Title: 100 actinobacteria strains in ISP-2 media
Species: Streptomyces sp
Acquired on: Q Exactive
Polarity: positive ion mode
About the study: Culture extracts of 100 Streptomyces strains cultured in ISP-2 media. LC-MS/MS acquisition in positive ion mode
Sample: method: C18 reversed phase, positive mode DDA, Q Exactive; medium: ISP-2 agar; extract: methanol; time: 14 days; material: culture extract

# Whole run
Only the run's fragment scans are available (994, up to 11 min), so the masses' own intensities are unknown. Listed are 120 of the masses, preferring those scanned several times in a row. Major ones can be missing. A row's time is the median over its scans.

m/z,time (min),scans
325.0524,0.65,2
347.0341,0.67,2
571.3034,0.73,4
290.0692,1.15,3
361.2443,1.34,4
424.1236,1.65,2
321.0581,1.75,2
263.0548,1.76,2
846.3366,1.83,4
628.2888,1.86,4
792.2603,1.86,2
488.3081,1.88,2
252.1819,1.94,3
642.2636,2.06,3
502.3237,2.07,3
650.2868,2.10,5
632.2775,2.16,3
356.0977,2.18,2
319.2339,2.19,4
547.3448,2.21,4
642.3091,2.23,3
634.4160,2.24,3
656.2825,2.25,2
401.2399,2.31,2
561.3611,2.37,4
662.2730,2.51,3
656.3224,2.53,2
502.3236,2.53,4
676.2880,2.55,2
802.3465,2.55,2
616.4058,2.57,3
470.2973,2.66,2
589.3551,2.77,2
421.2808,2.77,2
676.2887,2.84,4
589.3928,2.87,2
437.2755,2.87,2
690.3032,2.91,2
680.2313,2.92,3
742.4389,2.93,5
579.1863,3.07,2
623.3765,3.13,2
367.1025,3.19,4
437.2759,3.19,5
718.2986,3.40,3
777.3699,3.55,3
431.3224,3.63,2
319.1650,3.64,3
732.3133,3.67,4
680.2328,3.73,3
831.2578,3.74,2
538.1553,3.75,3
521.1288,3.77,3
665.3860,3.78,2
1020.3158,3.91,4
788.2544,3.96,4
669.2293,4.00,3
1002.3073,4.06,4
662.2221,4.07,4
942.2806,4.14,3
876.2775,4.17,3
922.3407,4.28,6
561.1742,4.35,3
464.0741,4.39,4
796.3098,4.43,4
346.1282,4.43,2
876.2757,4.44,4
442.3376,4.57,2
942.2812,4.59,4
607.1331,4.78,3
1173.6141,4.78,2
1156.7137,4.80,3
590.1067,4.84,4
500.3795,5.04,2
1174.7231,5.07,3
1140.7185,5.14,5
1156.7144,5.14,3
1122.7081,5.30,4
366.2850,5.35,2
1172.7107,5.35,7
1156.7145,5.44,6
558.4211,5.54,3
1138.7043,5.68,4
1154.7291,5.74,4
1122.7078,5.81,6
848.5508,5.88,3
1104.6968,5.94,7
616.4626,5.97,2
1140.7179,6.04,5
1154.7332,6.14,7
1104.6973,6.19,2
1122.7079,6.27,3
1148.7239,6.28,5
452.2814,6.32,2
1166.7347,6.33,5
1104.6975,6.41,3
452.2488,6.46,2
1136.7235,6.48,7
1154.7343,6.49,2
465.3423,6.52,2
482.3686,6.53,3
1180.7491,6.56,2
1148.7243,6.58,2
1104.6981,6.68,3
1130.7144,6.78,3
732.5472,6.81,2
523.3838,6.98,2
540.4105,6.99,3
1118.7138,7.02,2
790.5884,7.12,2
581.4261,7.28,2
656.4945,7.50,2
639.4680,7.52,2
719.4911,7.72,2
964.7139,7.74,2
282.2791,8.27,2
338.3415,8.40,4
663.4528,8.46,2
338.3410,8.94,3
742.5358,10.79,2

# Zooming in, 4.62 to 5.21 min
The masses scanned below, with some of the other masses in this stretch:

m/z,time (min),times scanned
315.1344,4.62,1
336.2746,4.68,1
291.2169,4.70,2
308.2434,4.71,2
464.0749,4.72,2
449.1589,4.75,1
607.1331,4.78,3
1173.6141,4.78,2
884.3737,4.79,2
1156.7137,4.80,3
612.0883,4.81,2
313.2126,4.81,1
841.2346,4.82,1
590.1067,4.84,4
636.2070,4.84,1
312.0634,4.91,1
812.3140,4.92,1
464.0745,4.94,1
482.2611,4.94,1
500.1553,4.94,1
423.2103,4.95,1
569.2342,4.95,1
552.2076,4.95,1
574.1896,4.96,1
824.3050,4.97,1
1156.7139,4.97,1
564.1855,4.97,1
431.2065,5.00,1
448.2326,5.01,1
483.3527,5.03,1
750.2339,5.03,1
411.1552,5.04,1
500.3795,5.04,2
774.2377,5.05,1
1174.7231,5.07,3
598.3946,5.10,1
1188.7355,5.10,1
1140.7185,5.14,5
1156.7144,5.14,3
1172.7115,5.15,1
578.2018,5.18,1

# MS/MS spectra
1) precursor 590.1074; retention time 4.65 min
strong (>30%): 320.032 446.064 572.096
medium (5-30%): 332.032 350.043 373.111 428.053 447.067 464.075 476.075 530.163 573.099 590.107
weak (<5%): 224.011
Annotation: Neutral losses: H2O to 572.096, C6H10O5 to 428.053.

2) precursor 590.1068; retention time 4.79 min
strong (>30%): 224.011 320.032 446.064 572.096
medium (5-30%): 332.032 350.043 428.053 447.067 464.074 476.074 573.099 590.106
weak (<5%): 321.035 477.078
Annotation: Neutral losses: H2O to 572.096, C6H10O5 to 428.053. Candidate ion formulas, none certain: C22H22F2N3O14+ 0.21.

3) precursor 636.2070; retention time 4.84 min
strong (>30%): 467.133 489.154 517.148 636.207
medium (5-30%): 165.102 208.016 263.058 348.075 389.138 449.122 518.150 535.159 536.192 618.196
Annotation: Neutral losses: H2O to 618.196. Fragments with one fitting formula: 165.102 C9H13N2O+. Candidate ion formulas, none certain: C25H38N3O14S+ 0.11.

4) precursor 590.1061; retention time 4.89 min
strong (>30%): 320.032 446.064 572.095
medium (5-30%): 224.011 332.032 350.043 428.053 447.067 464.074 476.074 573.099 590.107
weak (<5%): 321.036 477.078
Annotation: Neutral losses: H2O to 572.095, C6H10O5 to 428.053. Candidate ion formulas, none certain: C22H22F2N3O14+ 0.21.

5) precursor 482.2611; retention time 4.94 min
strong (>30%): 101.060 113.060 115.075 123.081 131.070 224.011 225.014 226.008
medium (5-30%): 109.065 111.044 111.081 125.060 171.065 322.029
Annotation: Fragments with one fitting formula: 131.070 C6H11O3+, 123.081 C8H11O+, 115.075 C6H11O2+, 113.060 C6H9O2+, 111.081 C7H11O+, 111.044 C6H7O2+, 109.065 C7H9O+, 101.060 C5H9O2+.

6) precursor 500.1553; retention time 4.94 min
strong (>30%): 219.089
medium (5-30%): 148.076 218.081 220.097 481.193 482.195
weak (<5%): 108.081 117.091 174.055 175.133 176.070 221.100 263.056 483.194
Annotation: Candidate ion formulas, none certain: C25H26NO10+ 0.80. Under C25H26NO10+: assigned product ions: 220.097 C12H14NO3+, 218.081 C12H12NO3+.

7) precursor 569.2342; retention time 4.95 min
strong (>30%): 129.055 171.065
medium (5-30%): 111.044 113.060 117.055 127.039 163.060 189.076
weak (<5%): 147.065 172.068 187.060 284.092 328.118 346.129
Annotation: Best ion formula, uncertain: C26H37N2O12+. This ion alone may not settle the call.
Annotated peaks:
- 111.044 C6H7O2+
- 113.060 C6H9O2+
- 117.055 C5H9O3+
- 127.039 C6H7O3+
- 129.055 C6H9O3+
- 163.060 C6H11O5+
- 171.065 C8H11O4+
- 189.076 C8H13O5+

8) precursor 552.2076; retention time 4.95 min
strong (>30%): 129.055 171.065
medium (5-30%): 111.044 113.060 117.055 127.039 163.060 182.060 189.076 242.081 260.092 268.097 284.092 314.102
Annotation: Best ion formula, uncertain: C26H34NO12+.
Annotated peaks:
- 111.044 C6H7O2+
- 113.060 C6H9O2+
- 117.055 C5H9O3+
- 127.039 C6H7O3+
- 129.055 C6H9O3+
- 163.060 C6H11O5+
- 171.065 C8H11O4+
- 182.060 C12H8NO+
- 189.076 C8H13O5+
- 242.081 C14H12NO3+
- 260.092 C14H14NO4+
- 268.097 C16H14NO3+
- 284.092 C16H14NO4+
- 314.102 C17H16NO5+

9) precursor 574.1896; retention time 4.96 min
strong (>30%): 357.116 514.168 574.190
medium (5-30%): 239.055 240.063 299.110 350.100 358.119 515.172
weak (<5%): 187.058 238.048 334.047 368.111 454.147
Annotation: Best ion formula, uncertain: C26H33NNaO12+.
Annotated peaks:
- 239.055 C11H11O6+
- 240.063 C12H11NNaO3+
- 299.110 C12H20NaO7+
- 350.100 C18H17NNaO5+
- 357.116 C14H22NaO9+
- 368.111 C18H19NNaO6+
- 514.168 C24H29NNaO10+
- 574.190 C26H33NNaO12+ precursor

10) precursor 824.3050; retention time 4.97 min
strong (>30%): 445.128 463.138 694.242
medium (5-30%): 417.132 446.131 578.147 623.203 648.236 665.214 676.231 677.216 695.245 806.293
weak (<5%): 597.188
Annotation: Best ion formula, uncertain: C40H47N7NaO9S+.
Annotated peaks:
- 665.214 C33H34N6NaO6S+
- 806.293 C40H45N7NaO8S+

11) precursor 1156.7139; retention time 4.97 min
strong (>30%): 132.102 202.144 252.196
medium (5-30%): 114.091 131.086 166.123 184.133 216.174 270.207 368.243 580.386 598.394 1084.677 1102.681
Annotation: Best ion formula, uncertain: C63H100N3O16+. What was isolated is the M+2 isotope of that ion.

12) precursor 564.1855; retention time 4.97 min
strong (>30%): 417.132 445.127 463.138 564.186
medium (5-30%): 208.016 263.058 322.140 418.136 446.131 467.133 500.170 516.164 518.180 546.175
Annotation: Neutral losses: H2O to 546.175, CH2O2 to 518.180, CH2O2 + H2O to 500.170. Candidate ion formulas, none certain: C22H34N3O12S+ 0.13.

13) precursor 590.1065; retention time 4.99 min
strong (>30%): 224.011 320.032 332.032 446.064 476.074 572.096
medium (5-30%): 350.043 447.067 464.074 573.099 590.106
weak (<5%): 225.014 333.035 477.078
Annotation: Neutral losses: H2O to 572.096. Candidate ion formulas, none certain: C22H22F2N3O14+ 0.21.

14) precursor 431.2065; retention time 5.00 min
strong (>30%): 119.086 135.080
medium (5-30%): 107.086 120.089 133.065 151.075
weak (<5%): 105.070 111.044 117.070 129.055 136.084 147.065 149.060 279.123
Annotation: Best ion formula, uncertain: C24H31O7+.
Annotated peaks:
- 107.086 C8H11+
- 119.086 C9H11+
- 133.065 C9H9O+
- 135.080 C9H11O+
- 151.075 C9H11O2+

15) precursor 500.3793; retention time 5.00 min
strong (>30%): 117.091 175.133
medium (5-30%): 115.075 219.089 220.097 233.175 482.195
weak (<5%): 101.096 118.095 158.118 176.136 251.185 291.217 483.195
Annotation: [M+NH4]+ of C24H50O9, probably PPG (8), CC(O)COC(C)COC(C)COC(C)COC(C)COC(C)COC(C)COC(C)CO. Class: Organooxygen compounds.
Structure candidates for C24H50O9 [M+NH4]+, most likely first:
- 0.74 PPG (8), CC(O)COC(C)COC(C)COC(C)COC(C)COC(C)COC(C)COC(C)CO
- 0.05 OCCCOCCCOCCCOCCCOCCCOCCCOCCCOCCCO
- 0.04 CC(O)COC(C)COC(C)COC(C)COCC(C)OCC(C)OCC(C)OCC(C)O
- 0.17 something else
Annotated peaks:
- 115.075 C6H11O2+
- 117.091 C6H13O2+
- 175.133 C9H19O3+
- 233.175 C12H25O4+

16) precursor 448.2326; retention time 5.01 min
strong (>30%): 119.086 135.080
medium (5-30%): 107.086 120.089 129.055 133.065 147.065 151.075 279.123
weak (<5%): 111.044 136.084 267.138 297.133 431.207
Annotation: Ion C24H34NO7+, likely [M+NH4]+ of C24H30O7; structure open.
Annotated peaks:
- 107.086 C8H11+
- 111.044 C6H7O2+
- 119.086 C9H11+
- 129.055 C6H9O3+
- 133.065 C9H9O+
- 135.080 C9H11O+
- 147.065 C6H11O4+
- 151.075 C9H11O2+
- 279.123 C15H19O5+

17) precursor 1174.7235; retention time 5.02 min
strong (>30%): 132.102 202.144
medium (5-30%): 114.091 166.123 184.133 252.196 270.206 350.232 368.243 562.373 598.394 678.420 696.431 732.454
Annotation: Fragments with one fitting formula: 166.123 C10H16NO+, 132.102 C6H14NO2+, 114.091 C6H12NO+.

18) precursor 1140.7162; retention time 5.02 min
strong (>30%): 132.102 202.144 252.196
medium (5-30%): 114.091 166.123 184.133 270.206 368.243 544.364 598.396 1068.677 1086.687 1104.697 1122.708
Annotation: Tentatively Linearmycin A, CC(=CC=CC=CC=CCCC=CC(C)C(O)C(C)C(O)C=CC=CC=CC=CC=CCC(O)C(C)C(=O)CC(O)CC(O)CC(O)C=CCC(O)CC(O)CC(O)CC(O)C=CCC(O)C=CCC(O)CC(O)CCCN)C(=O)O or a related isomer (C64H101NO16, [M+H]+).
Structure candidates for C64H101NO16 [M+H]+, most likely first:
- 0.11 Linearmycin A, CC(=CC=CC=CC=CCCC=CC(C)C(O)C(C)C(O)C=CC=CC=CC=CC=CCC(O)C(C)C(=O)CC(O)CC(O)CC(O)C=CCC(O)CC(O)CC(O)CC(O)C=CCC(O)C=CCC(O)CC(O)CCCN)C(=O)O
- 0.89 something else
Annotated peaks:
- 114.091 C6H12NO+
- 132.102 C6H14NO2+
- 166.123 C10H16NO+
- 184.133 C10H18NO2+
- 202.144 C10H20NO3+
- 252.196 C15H26NO2+
- 270.206 C15H28NO3+
- 368.243 C20H34NO5+
- 1068.677 C64H94NO12+
- 1086.687 C64H96NO13+
- 1104.697 C64H98NO14+
- 1122.708 C64H100NO15+

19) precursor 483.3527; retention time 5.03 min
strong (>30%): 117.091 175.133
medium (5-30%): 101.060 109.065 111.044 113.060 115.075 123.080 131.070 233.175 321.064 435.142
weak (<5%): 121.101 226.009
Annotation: Comes out with scan 15, and together they fit one molecule, C24H50O9, as [M+NH4]+ there and [M+H]+ here. [M+H]+ of C24H50O9; best candidate, uncertain: PPG (8), CC(O)COC(C)COC(C)COC(C)COC(C)COC(C)COC(C)COC(C)CO. Class: Organooxygen compounds.
Structure candidates for C24H50O9 [M+H]+, most likely first:
- 0.67 PPG (8), CC(O)COC(C)COC(C)COC(C)COC(C)COC(C)COC(C)COC(C)CO
- 0.33 something else
Annotated peaks:
- 101.060 C5H9O2+
- 109.065 C7H9O+
- 111.044 C6H7O2+
- 113.060 C6H9O2+
- 115.075 C6H11O2+
- 117.091 C6H13O2+
- 121.101 C9H13+
- 123.080 C8H11O+
- 131.070 C6H11O3+
- 175.133 C9H19O3+
- 233.175 C12H25O4+

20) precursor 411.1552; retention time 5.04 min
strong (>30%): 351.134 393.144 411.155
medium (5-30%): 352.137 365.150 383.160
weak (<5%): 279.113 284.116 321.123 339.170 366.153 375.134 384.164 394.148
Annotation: Ion C22H23N2O6+, likely [M+H]+ of C22H22N2O6; structure open.
Annotated peaks:
- 279.113 C17H15N2O2+
- 321.123 C19H17N2O3+
- 339.170 C20H23N2O3+
- 351.134 C20H19N2O4+
- 365.150 C21H21N2O4+
- 375.134 C22H19N2O4+
- 383.160 C21H23N2O5+
- 393.144 C22H21N2O5+
- 411.155 C22H23N2O6+ precursor

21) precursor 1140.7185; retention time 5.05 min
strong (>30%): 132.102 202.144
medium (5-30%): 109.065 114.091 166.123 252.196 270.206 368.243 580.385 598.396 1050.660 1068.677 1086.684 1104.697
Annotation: Tentatively Linearmycin A, CC(=CC=CC=CC=CCCC=CC(C)C(O)C(C)C(O)C=CC=CC=CC=CC=CCC(O)C(C)C(=O)CC(O)CC(O)CC(O)C=CCC(O)CC(O)CC(O)CC(O)C=CCC(O)C=CCC(O)CC(O)CCCN)C(=O)O or a related isomer (C64H101NO16, [M+H]+).
Structure candidates for C64H101NO16 [M+H]+, most likely first:
- 0.11 Linearmycin A, CC(=CC=CC=CC=CCCC=CC(C)C(O)C(C)C(O)C=CC=CC=CC=CC=CCC(O)C(C)C(=O)CC(O)CC(O)CC(O)C=CCC(O)CC(O)CC(O)CC(O)C=CCC(O)C=CCC(O)CC(O)CCCN)C(=O)O
- 0.89 something else
Annotated peaks:
- 109.065 C7H9O+
- 114.091 C6H12NO+
- 132.102 C6H14NO2+
- 166.123 C10H16NO+
- 202.144 C10H20NO3+
- 252.196 C15H26NO2+
- 270.206 C15H28NO3+
- 368.243 C20H34NO5+
- 1050.660 C61H94O14+•
- 1068.677 C64H94NO12+
- 1086.684 C64H96NO13+
- 1104.697 C64H98NO14+

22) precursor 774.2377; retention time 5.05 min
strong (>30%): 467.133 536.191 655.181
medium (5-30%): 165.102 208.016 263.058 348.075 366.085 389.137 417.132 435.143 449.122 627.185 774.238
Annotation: Fragments with one fitting formula: 165.102 C9H13N2O+.

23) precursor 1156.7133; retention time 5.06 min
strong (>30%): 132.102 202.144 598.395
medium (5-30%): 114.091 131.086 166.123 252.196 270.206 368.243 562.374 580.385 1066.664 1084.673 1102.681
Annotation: Best ion formula, uncertain: C63H100N3O16+. What was isolated is the M+2 isotope of that ion.

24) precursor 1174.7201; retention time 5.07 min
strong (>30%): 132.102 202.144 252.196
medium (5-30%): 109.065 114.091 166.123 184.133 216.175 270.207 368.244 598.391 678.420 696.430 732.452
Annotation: Fragments with one fitting formula: 166.123 C10H16NO+, 132.102 C6H14NO2+, 114.091 C6H12NO+, 109.065 C7H9O+.

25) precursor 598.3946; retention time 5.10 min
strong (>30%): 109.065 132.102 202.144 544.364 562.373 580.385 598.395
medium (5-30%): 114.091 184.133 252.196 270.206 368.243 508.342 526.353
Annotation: Ion formula C32H56NO9+; adduct and structure open.
Annotated peaks:
- 109.065 C7H9O+
- 114.091 C6H12NO+
- 132.102 C6H14NO2+
- 184.133 C10H18NO2+
- 202.144 C10H20NO3+
- 252.196 C15H26NO2+
- 270.206 C15H28NO3+
- 368.243 C20H34NO5+
- 508.342 C32H46NO4+
- 526.353 C32H48NO5+
- 544.364 C32H50NO6+
- 562.373 C32H52NO7+
- 580.385 C32H54NO8+
- 598.395 C32H56NO9+ precursor

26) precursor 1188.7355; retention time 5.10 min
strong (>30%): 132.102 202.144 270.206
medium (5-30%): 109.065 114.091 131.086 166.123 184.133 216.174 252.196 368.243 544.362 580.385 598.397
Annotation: Fragments with one fitting formula: 166.123 C10H16NO+, 132.102 C6H14NO2+, 131.086 C10H11+, 114.091 C6H12NO+, 109.065 C7H9O+.

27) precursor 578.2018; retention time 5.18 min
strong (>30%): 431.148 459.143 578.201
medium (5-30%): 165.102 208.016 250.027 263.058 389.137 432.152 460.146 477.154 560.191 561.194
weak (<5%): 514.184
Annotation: Neutral losses: H2O to 560.191. Fragments with one fitting formula: 165.102 C9H13N2O+. Candidate ion formulas, none certain: C23H36N3O12S+ 0.11.

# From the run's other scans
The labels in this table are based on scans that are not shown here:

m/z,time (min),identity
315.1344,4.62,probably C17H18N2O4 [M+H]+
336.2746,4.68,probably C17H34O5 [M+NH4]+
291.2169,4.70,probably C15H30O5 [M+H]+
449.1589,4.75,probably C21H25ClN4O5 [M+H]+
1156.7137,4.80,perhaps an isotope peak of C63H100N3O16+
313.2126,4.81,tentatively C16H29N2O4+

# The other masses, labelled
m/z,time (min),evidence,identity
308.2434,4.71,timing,probably [M+NH4]+ of the molecule that gives 291.2169 (C15H30O5)
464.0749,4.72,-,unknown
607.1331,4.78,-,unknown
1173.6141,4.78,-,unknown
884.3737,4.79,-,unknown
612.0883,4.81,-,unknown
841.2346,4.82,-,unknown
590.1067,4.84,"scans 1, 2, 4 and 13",unknown
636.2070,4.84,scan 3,unknown
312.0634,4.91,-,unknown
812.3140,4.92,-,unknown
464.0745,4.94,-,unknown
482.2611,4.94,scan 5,unknown
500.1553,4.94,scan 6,unknown
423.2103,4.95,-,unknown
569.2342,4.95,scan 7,tentatively C26H37N2O12+
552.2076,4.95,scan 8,tentatively C26H34NO12+
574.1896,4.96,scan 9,tentatively C26H33NNaO12+
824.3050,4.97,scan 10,tentatively C40H47N7NaO9S+
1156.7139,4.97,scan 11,perhaps an isotope peak of C63H100N3O16+
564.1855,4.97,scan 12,unknown
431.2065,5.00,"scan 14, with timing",probably [M+H]+ of the molecule that gives 448.2326 (C24H30O7)
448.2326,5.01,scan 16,probably C24H30O7 [M+NH4]+
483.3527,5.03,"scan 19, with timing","probably [M+H]+ of the molecule that gives 500.3795 (likely PPG (8)), usually a lab contaminant"
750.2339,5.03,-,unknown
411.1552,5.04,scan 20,probably C22H22N2O6 [M+H]+
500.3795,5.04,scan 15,"likely PPG (8), C24H50O9 [M+NH4]+, usually a lab contaminant"
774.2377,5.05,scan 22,unknown
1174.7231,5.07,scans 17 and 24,unknown
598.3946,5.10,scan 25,C32H56NO9+
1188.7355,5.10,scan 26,unknown
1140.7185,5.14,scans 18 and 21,"tentatively Linearmycin A or an isomer, C64H101NO16 [M+H]+"
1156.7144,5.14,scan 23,perhaps an isotope peak of C63H100N3O16+
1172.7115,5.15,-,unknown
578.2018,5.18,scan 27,unknown

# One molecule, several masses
- At 4.70 min, 2 masses probably come from one molecule, C15H30O5: 291.2169 [M+H]+ and 308.2434 [M+NH4]+.
- At 5.01 min, 2 masses probably come from one molecule, C24H30O7: 448.2326 [M+NH4]+ and 431.2065 [M+H]+.
- At 5.04 min, 2 masses probably come from one molecule, likely PPG (8) (C24H50O9), usually a lab contaminant: 500.3795 [M+NH4]+ and 483.3527 [M+H]+.